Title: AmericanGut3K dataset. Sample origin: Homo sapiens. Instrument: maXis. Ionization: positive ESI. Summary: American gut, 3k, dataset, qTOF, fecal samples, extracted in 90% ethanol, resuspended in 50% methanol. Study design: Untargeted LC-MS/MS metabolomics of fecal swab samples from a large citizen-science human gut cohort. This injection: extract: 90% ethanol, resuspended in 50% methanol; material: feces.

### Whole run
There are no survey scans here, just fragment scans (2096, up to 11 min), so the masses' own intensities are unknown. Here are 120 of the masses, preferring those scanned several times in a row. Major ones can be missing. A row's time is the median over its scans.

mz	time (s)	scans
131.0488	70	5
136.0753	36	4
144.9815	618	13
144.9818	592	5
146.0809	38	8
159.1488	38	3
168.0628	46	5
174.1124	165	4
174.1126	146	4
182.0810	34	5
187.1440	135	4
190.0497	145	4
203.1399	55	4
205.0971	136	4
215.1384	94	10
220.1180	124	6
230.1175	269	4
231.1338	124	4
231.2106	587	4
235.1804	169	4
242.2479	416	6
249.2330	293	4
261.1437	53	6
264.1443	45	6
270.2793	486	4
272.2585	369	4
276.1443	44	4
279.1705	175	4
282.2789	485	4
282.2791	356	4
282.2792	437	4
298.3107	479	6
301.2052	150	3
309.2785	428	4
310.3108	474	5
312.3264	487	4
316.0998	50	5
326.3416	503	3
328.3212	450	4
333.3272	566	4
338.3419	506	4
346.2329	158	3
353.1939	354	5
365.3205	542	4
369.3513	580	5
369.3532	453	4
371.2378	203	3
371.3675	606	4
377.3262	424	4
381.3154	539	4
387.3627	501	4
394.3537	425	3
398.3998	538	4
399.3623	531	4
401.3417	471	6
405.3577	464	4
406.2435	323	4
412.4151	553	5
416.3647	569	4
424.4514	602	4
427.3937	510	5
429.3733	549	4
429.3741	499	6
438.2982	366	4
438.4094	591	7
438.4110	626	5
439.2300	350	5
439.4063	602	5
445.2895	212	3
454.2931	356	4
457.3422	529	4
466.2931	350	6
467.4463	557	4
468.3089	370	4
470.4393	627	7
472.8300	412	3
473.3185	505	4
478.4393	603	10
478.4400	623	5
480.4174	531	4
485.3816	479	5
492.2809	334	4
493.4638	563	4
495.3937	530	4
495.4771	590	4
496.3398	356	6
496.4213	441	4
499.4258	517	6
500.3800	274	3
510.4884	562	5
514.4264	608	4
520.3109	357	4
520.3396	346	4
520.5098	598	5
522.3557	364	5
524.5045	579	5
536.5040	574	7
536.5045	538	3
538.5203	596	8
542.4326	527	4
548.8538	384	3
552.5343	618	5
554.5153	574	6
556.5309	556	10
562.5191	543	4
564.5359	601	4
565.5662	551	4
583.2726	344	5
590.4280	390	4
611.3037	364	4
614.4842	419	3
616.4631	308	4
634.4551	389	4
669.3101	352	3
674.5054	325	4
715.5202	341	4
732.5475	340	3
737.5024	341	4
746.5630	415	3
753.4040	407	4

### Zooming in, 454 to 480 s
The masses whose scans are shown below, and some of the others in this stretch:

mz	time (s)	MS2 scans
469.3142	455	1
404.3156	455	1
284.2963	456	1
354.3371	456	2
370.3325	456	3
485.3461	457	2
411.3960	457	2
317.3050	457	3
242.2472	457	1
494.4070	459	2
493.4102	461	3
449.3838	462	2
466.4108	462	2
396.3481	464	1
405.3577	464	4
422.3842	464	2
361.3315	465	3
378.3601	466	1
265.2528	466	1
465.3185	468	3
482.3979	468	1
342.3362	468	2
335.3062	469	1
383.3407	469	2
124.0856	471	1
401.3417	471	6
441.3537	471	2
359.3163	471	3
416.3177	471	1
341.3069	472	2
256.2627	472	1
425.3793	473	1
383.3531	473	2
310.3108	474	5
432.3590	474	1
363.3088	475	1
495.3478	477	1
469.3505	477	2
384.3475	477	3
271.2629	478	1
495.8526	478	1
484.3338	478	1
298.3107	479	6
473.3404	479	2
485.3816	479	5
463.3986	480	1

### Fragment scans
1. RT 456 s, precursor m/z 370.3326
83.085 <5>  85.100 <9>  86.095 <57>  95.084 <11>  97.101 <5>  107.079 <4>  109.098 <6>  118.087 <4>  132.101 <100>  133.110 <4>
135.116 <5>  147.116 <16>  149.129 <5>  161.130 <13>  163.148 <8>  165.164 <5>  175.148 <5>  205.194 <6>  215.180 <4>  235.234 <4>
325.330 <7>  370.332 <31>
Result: Ion formula C22H44NO3+; adduct and structure open. (p = 0.97).
Peak formulas, by exact mass:
- 370.332 C22H44NO3+ precursor
- 175.148 C13H19+
- 165.164 C12H21+
- 163.148 C12H19+
- 147.116 C11H15+
- 135.116 C10H15+
- 132.101 C6H14NO2+
- 97.101 C7H13+
- 86.095 C5H12N+
- 85.100 C6H13+
- 83.085 C6H11+

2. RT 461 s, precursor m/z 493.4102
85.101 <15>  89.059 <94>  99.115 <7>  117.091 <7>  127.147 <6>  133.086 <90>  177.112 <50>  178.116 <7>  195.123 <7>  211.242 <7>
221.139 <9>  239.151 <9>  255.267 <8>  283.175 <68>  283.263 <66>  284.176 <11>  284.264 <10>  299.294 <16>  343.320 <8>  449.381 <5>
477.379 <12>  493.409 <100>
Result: Ion C27H57O7+, likely [M+H]+ of C27H56O7; structure open. (p = 0.93).
Peak formulas, by exact mass:
- 493.409 C27H57O7+ precursor
- 477.379 C26H53O7+
- 343.320 C21H43O3+
- 299.294 C19H39O2+
- 283.175 C12H27O7+
- 255.267 C17H35O+
- 211.242 C15H31+
- 195.123 C8H19O5+
- 127.147 C9H19+
- 117.091 C6H13O2+
- 85.101 C6H13+
Structure candidates for C27H56O7 [M+H]+, most likely first:
- 45% CCCCCCCCCCCCCCCOCCOCCOCCOCCOCCOCCO
- 55% other

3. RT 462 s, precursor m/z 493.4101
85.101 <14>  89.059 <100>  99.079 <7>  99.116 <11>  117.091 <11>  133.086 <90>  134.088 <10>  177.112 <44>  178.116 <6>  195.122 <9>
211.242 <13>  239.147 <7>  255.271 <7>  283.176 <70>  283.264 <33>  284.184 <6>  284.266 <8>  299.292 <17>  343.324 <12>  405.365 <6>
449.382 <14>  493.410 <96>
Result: Ion C27H57O7+, likely [M+H]+ of C27H56O7; structure open. (p = 0.91).
Peak formulas, by exact mass:
- 493.410 C27H57O7+ precursor
- 449.382 C25H53O6+
- 211.242 C15H31+
- 195.122 C8H19O5+
- 117.091 C6H13O2+
- 99.116 C7H15+
- 85.101 C6H13+
Structure candidates for C27H56O7 [M+H]+, most likely first:
- 45% CCCCCCCCCCCCCCCOCCOCCOCCOCCOCCOCCO
- 55% other

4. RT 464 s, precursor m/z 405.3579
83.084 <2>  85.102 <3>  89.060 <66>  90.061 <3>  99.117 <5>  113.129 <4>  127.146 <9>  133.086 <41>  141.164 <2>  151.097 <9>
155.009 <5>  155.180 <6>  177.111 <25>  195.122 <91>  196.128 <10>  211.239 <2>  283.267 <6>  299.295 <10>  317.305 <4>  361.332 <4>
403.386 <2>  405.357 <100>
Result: [M+H]+ of C23H48O5; a weak lead is 2-[2-[2-(2-pentadecoxyethoxy)ethoxy]ethoxy]ethanol, CCCCCCCCCCCCCCCOCCOCCOCCOCCO or something close to it. (p = 0.65).
Peak formulas, by exact mass:
- 405.357 C23H49O5+ precursor
- 317.305 C19H41O3+
- 299.295 C19H39O2+
- 195.122 C8H19O5+
- 155.180 C11H23+
- 151.097 C6H15O4+
- 99.117 C7H15+

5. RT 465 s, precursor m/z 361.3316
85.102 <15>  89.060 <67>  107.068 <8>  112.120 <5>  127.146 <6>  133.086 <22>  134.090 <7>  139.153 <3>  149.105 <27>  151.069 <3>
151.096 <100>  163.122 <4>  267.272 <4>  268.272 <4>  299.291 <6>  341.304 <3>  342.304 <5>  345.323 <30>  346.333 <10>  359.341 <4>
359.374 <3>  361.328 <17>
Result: Ion C21H45O4+, likely [M+H]+ of C21H44O4; structure open. This scan alone may not settle the call. (p = 0.91).
Peak formulas, by exact mass:
- 361.328 C21H45O4+ precursor
- 151.096 C6H15O4+
- 85.102 C6H13+
Structure candidates for C21H44O4 [M+H]+, most likely first:
- 44% 2-[2-(2-pentadecoxyethoxy)ethoxy]ethanol, CCCCCCCCCCCCCCCOCCOCCOCCO
- 56% other

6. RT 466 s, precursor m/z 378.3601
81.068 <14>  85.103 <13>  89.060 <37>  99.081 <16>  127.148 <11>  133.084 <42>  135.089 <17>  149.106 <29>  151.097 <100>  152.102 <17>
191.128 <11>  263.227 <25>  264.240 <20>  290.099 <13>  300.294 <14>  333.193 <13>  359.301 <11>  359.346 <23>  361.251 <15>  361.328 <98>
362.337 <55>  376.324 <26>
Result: Small ions: 149.106 C9H13N2+, 127.148 C9H19+, 99.081 C6H11O+.

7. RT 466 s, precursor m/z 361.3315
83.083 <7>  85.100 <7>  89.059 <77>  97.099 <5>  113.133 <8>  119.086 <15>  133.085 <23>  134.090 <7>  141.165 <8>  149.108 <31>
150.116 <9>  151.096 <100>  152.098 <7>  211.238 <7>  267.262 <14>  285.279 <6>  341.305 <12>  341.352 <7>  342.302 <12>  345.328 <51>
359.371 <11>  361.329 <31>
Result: Ion C21H45O4+, likely [M+H]+ of C21H44O4; structure open. (p = 0.92).
Peak formulas, by exact mass:
- 361.329 C21H45O4+ precursor
- 151.096 C6H15O4+
- 119.086 C9H11+
- 85.100 C6H13+
Structure candidates for C21H44O4 [M+H]+, most likely first:
- 49% 2-[2-(2-pentadecoxyethoxy)ethoxy]ethanol, CCCCCCCCCCCCCCCOCCOCCOCCO
- 4% 1-[2-[2-(2-pentoxyethoxy)ethoxy]ethoxy]decane, CCCCCCCCCCOCCOCCOCCOCCCCC
- 3% 1-[2-[2-(2-heptoxyethoxy)ethoxy]ethoxy]octane, CCCCCCCCOCCOCCOCCOCCCCCCC
- 44% other

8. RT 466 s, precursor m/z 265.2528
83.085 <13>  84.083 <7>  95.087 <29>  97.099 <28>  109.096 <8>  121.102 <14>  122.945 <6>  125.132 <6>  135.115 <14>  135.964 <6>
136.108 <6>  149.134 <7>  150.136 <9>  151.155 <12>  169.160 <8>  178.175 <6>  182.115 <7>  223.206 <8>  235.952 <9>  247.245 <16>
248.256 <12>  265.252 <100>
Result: Ion formula C18H33O+; adduct and structure open.

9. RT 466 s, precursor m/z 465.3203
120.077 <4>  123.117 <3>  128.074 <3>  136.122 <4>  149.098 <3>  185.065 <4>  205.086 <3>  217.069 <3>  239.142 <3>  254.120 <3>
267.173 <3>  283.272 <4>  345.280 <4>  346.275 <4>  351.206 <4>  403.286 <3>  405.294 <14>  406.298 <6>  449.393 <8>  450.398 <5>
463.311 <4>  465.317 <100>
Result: Ion formula probably C25H46NaO6+. This scan alone may not settle the call.

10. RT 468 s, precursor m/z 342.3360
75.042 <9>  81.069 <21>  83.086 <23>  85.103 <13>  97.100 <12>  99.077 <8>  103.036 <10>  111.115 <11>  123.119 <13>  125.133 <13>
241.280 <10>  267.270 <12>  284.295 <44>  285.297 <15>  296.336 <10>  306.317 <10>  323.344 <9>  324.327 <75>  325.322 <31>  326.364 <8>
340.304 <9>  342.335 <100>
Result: Ion formula C21H44NO2+; adduct and structure open. This scan alone may not settle the call.

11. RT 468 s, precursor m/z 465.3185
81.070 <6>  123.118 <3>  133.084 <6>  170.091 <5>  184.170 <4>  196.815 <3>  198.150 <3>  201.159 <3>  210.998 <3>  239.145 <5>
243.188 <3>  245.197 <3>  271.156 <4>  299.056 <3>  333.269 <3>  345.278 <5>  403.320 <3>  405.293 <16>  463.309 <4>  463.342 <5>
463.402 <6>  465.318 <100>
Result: Ion formula probably C25H46NaO6+. This scan alone may not settle the call.

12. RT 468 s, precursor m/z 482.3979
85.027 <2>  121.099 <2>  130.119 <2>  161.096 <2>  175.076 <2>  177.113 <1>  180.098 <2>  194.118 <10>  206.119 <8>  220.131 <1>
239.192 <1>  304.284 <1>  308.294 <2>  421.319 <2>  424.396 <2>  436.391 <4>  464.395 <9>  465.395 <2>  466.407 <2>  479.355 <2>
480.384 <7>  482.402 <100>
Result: Mass differences fit CH2O2 to 436.391.

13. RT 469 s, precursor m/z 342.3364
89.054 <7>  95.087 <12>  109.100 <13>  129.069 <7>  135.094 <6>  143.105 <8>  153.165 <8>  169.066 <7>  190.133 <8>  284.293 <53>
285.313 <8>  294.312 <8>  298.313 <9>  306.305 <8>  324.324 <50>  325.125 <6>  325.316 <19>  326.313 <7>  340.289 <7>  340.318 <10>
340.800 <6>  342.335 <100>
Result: Ion formula C21H44NO2+; adduct and structure open.

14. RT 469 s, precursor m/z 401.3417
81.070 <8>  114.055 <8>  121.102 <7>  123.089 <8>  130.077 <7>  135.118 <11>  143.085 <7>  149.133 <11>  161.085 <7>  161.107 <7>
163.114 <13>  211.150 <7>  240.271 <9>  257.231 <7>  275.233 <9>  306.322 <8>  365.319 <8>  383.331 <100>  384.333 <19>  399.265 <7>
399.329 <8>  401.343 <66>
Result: Mass differences fit H2O to 383.331. Formula candidates: C27H45O2+, score 0.77. Assuming C27H45O2+: fragments: 383.331 C27H43O+, 365.319 C27H41+, 143.085 C11H11+, 81.070 C6H9+.

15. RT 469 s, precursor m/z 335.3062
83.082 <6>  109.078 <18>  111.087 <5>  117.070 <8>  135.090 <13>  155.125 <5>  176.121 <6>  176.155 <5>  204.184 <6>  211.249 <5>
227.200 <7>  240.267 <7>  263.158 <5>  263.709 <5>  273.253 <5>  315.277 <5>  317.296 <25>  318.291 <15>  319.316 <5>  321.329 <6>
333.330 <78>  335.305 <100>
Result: Mass differences fit H2O to 317.296. Small ions: 117.070 C9H9+.

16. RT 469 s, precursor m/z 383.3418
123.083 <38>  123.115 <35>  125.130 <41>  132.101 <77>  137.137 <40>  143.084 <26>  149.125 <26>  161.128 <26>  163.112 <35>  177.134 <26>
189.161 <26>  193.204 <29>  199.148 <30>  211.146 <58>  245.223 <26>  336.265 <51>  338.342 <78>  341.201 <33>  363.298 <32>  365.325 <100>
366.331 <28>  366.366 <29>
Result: Small ions: 163.112 C11H15O+, 161.128 C7H17N2O2+, 132.101 C6H14NO2+.

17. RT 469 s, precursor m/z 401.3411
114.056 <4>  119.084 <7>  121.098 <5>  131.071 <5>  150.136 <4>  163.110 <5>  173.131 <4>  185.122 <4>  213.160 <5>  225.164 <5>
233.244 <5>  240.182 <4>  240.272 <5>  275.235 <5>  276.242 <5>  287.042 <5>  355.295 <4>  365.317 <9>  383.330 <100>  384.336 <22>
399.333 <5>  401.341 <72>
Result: Ion C27H45O2+, likely [M+H]+ of C27H44O2; structure open. (p = 0.98).
Peak formulas, by exact mass:
- 401.341 C27H45O2+ precursor
- 383.330 C27H43O+
- 275.235 C19H31O+
- 173.131 C13H17+
Structure candidates for C27H44O2 [M+H]+, most likely first:
- 34% alfacalcidol, C=C1C(=CC=C2CCCC3(C)C2CCC3C(C)CCCC(C)C)CC(O)CC1O
- 10% 7-Dehydrocholesterol 5,6-oxide, CC(C)CCCC(C)C1CCC2C3=CC4OC45CC(O)CCC5(C)C3CCC21C
- 9% cholesta-5,7-dien-3beta,24S-diol, CC(C)C(O)CCC(C)C1CCC2C3=CC=C4CC(O)CCC4(C)C3CCC21C
- 47% other

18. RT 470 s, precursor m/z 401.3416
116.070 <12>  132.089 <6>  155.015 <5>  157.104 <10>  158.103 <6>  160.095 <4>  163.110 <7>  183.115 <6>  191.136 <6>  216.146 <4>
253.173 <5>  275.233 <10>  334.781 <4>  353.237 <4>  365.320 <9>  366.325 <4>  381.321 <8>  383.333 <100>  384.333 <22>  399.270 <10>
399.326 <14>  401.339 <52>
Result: Ion C27H45O2+, likely [M+H]+ of C27H44O2; structure open.

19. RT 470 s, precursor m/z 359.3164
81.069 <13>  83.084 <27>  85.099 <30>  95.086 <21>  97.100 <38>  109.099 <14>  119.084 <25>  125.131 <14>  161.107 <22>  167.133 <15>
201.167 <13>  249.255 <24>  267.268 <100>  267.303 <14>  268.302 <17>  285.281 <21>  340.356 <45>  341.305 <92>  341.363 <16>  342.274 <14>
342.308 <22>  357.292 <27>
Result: Ion formula C21H43O4+; adduct and structure open.

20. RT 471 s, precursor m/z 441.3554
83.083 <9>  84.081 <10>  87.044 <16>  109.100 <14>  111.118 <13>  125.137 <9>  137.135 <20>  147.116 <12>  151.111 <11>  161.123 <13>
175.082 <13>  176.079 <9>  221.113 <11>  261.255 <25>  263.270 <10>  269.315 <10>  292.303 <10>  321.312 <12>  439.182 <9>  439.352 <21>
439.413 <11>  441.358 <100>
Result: Small ions: 87.044 C4H7O2+.

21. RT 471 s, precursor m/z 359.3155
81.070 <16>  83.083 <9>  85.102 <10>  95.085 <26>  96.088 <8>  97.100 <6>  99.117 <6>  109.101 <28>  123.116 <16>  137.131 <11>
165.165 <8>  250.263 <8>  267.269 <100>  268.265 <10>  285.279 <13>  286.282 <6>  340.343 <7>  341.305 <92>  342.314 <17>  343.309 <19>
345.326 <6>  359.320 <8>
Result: Ion formula C21H43O4+; adduct and structure open. This scan alone may not settle the call.

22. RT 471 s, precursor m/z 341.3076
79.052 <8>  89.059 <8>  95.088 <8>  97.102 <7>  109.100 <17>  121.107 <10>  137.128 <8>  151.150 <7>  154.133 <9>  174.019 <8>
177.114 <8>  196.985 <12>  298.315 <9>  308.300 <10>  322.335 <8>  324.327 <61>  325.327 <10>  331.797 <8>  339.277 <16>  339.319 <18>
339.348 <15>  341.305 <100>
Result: Small ions: 89.059 C4H9O2+.

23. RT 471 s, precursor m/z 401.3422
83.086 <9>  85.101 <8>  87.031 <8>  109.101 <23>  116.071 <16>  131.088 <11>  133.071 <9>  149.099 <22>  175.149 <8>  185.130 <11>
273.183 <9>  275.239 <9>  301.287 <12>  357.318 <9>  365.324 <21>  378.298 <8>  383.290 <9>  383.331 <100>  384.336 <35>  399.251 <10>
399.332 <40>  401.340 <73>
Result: Ion C27H45O2+, likely [M+H]+ of C27H44O2; structure open.

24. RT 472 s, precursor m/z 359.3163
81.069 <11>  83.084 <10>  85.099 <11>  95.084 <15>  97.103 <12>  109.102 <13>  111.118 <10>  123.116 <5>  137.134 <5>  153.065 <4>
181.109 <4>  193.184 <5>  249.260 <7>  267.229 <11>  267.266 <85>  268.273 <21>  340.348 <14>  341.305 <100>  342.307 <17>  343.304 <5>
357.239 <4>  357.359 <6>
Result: Ion formula C21H43O4+; adduct and structure open. This scan alone may not settle the call.

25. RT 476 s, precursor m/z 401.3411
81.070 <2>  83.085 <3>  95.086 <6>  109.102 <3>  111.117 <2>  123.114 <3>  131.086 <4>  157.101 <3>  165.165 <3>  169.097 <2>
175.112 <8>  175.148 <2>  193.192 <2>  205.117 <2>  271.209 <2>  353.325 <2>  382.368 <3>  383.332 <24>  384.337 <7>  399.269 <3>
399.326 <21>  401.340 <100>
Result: Ion formula C27H45O2+; adduct and structure open.

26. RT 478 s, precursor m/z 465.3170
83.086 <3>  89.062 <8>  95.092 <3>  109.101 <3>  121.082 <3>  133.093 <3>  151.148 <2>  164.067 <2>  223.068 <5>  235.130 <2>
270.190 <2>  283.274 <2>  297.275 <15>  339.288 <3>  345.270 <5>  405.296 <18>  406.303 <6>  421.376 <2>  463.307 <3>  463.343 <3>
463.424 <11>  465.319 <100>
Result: Ion formula probably C25H46NaO6+. This scan alone may not settle the call.

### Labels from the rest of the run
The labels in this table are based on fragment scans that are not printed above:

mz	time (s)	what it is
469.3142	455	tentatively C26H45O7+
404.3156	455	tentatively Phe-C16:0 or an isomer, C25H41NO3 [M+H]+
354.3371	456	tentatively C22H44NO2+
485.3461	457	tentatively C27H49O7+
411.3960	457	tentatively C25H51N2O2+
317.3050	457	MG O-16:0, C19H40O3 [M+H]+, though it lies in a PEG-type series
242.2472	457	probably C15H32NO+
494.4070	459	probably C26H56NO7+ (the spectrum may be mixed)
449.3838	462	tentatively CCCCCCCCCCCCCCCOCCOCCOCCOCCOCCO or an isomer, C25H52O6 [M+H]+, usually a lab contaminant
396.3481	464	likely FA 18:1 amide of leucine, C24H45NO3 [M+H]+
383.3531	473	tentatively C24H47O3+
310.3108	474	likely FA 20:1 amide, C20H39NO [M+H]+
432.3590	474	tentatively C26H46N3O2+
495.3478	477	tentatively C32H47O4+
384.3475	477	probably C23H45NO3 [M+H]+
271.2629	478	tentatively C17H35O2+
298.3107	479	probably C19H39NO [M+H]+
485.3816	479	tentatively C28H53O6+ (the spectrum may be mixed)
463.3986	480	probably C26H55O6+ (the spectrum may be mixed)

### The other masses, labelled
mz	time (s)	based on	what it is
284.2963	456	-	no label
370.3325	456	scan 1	C22H44NO3+
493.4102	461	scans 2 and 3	probably C27H56O7 [M+H]+, in a PEG-type series, so probably a contaminant
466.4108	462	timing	probably [M+NH4]+ of the molecule that gives 449.3838 (tentatively CCCCCCCCCCCCCCCOCCOCCOCCOCCOCCO or an isomer), usually a lab contaminant
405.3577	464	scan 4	tentatively 2-[2-[2-(2-pentadecoxyethoxy)ethoxy]ethoxy]ethanol or an isomer, C23H48O5 [M+H]+, usually a lab contaminant
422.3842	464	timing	probably [M+NH4]+ of the molecule that gives 405.3577 (C23H48O5), usually a lab contaminant
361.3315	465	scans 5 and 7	probably C21H44O4 [M+H]+, in a PEG-type series, so probably a contaminant
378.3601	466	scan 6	no label
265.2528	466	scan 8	probably C18H33O+
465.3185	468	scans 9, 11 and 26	tentatively C25H46NaO6+
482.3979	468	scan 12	no label
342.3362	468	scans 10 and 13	probably C21H44NO2+
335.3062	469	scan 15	no label
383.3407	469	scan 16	no label
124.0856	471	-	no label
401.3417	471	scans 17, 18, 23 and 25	probably C27H44O2 [M+H]+
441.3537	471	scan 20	no label
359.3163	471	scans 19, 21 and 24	probably C21H43O4+
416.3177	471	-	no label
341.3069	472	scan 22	no label
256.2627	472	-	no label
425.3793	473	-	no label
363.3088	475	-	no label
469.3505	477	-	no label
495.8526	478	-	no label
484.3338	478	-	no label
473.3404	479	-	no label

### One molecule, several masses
- At 462 s, 2 masses probably come from one molecule, tentatively CCCCCCCCCCCCCCCOCCOCCOCCOCCOCCO or an isomer (C25H52O6), usually a lab contaminant: 449.3838 [M+H]+ and 466.4108 [M+NH4]+.
- At 464 s, 2 masses probably come from one molecule, tentatively 2-[2-[2-(2-pentadecoxyethoxy)ethoxy]ethoxy]ethanol or an isomer (C23H48O5), usually a lab contaminant: 405.3577 [M+H]+ and 422.3842 [M+NH4]+.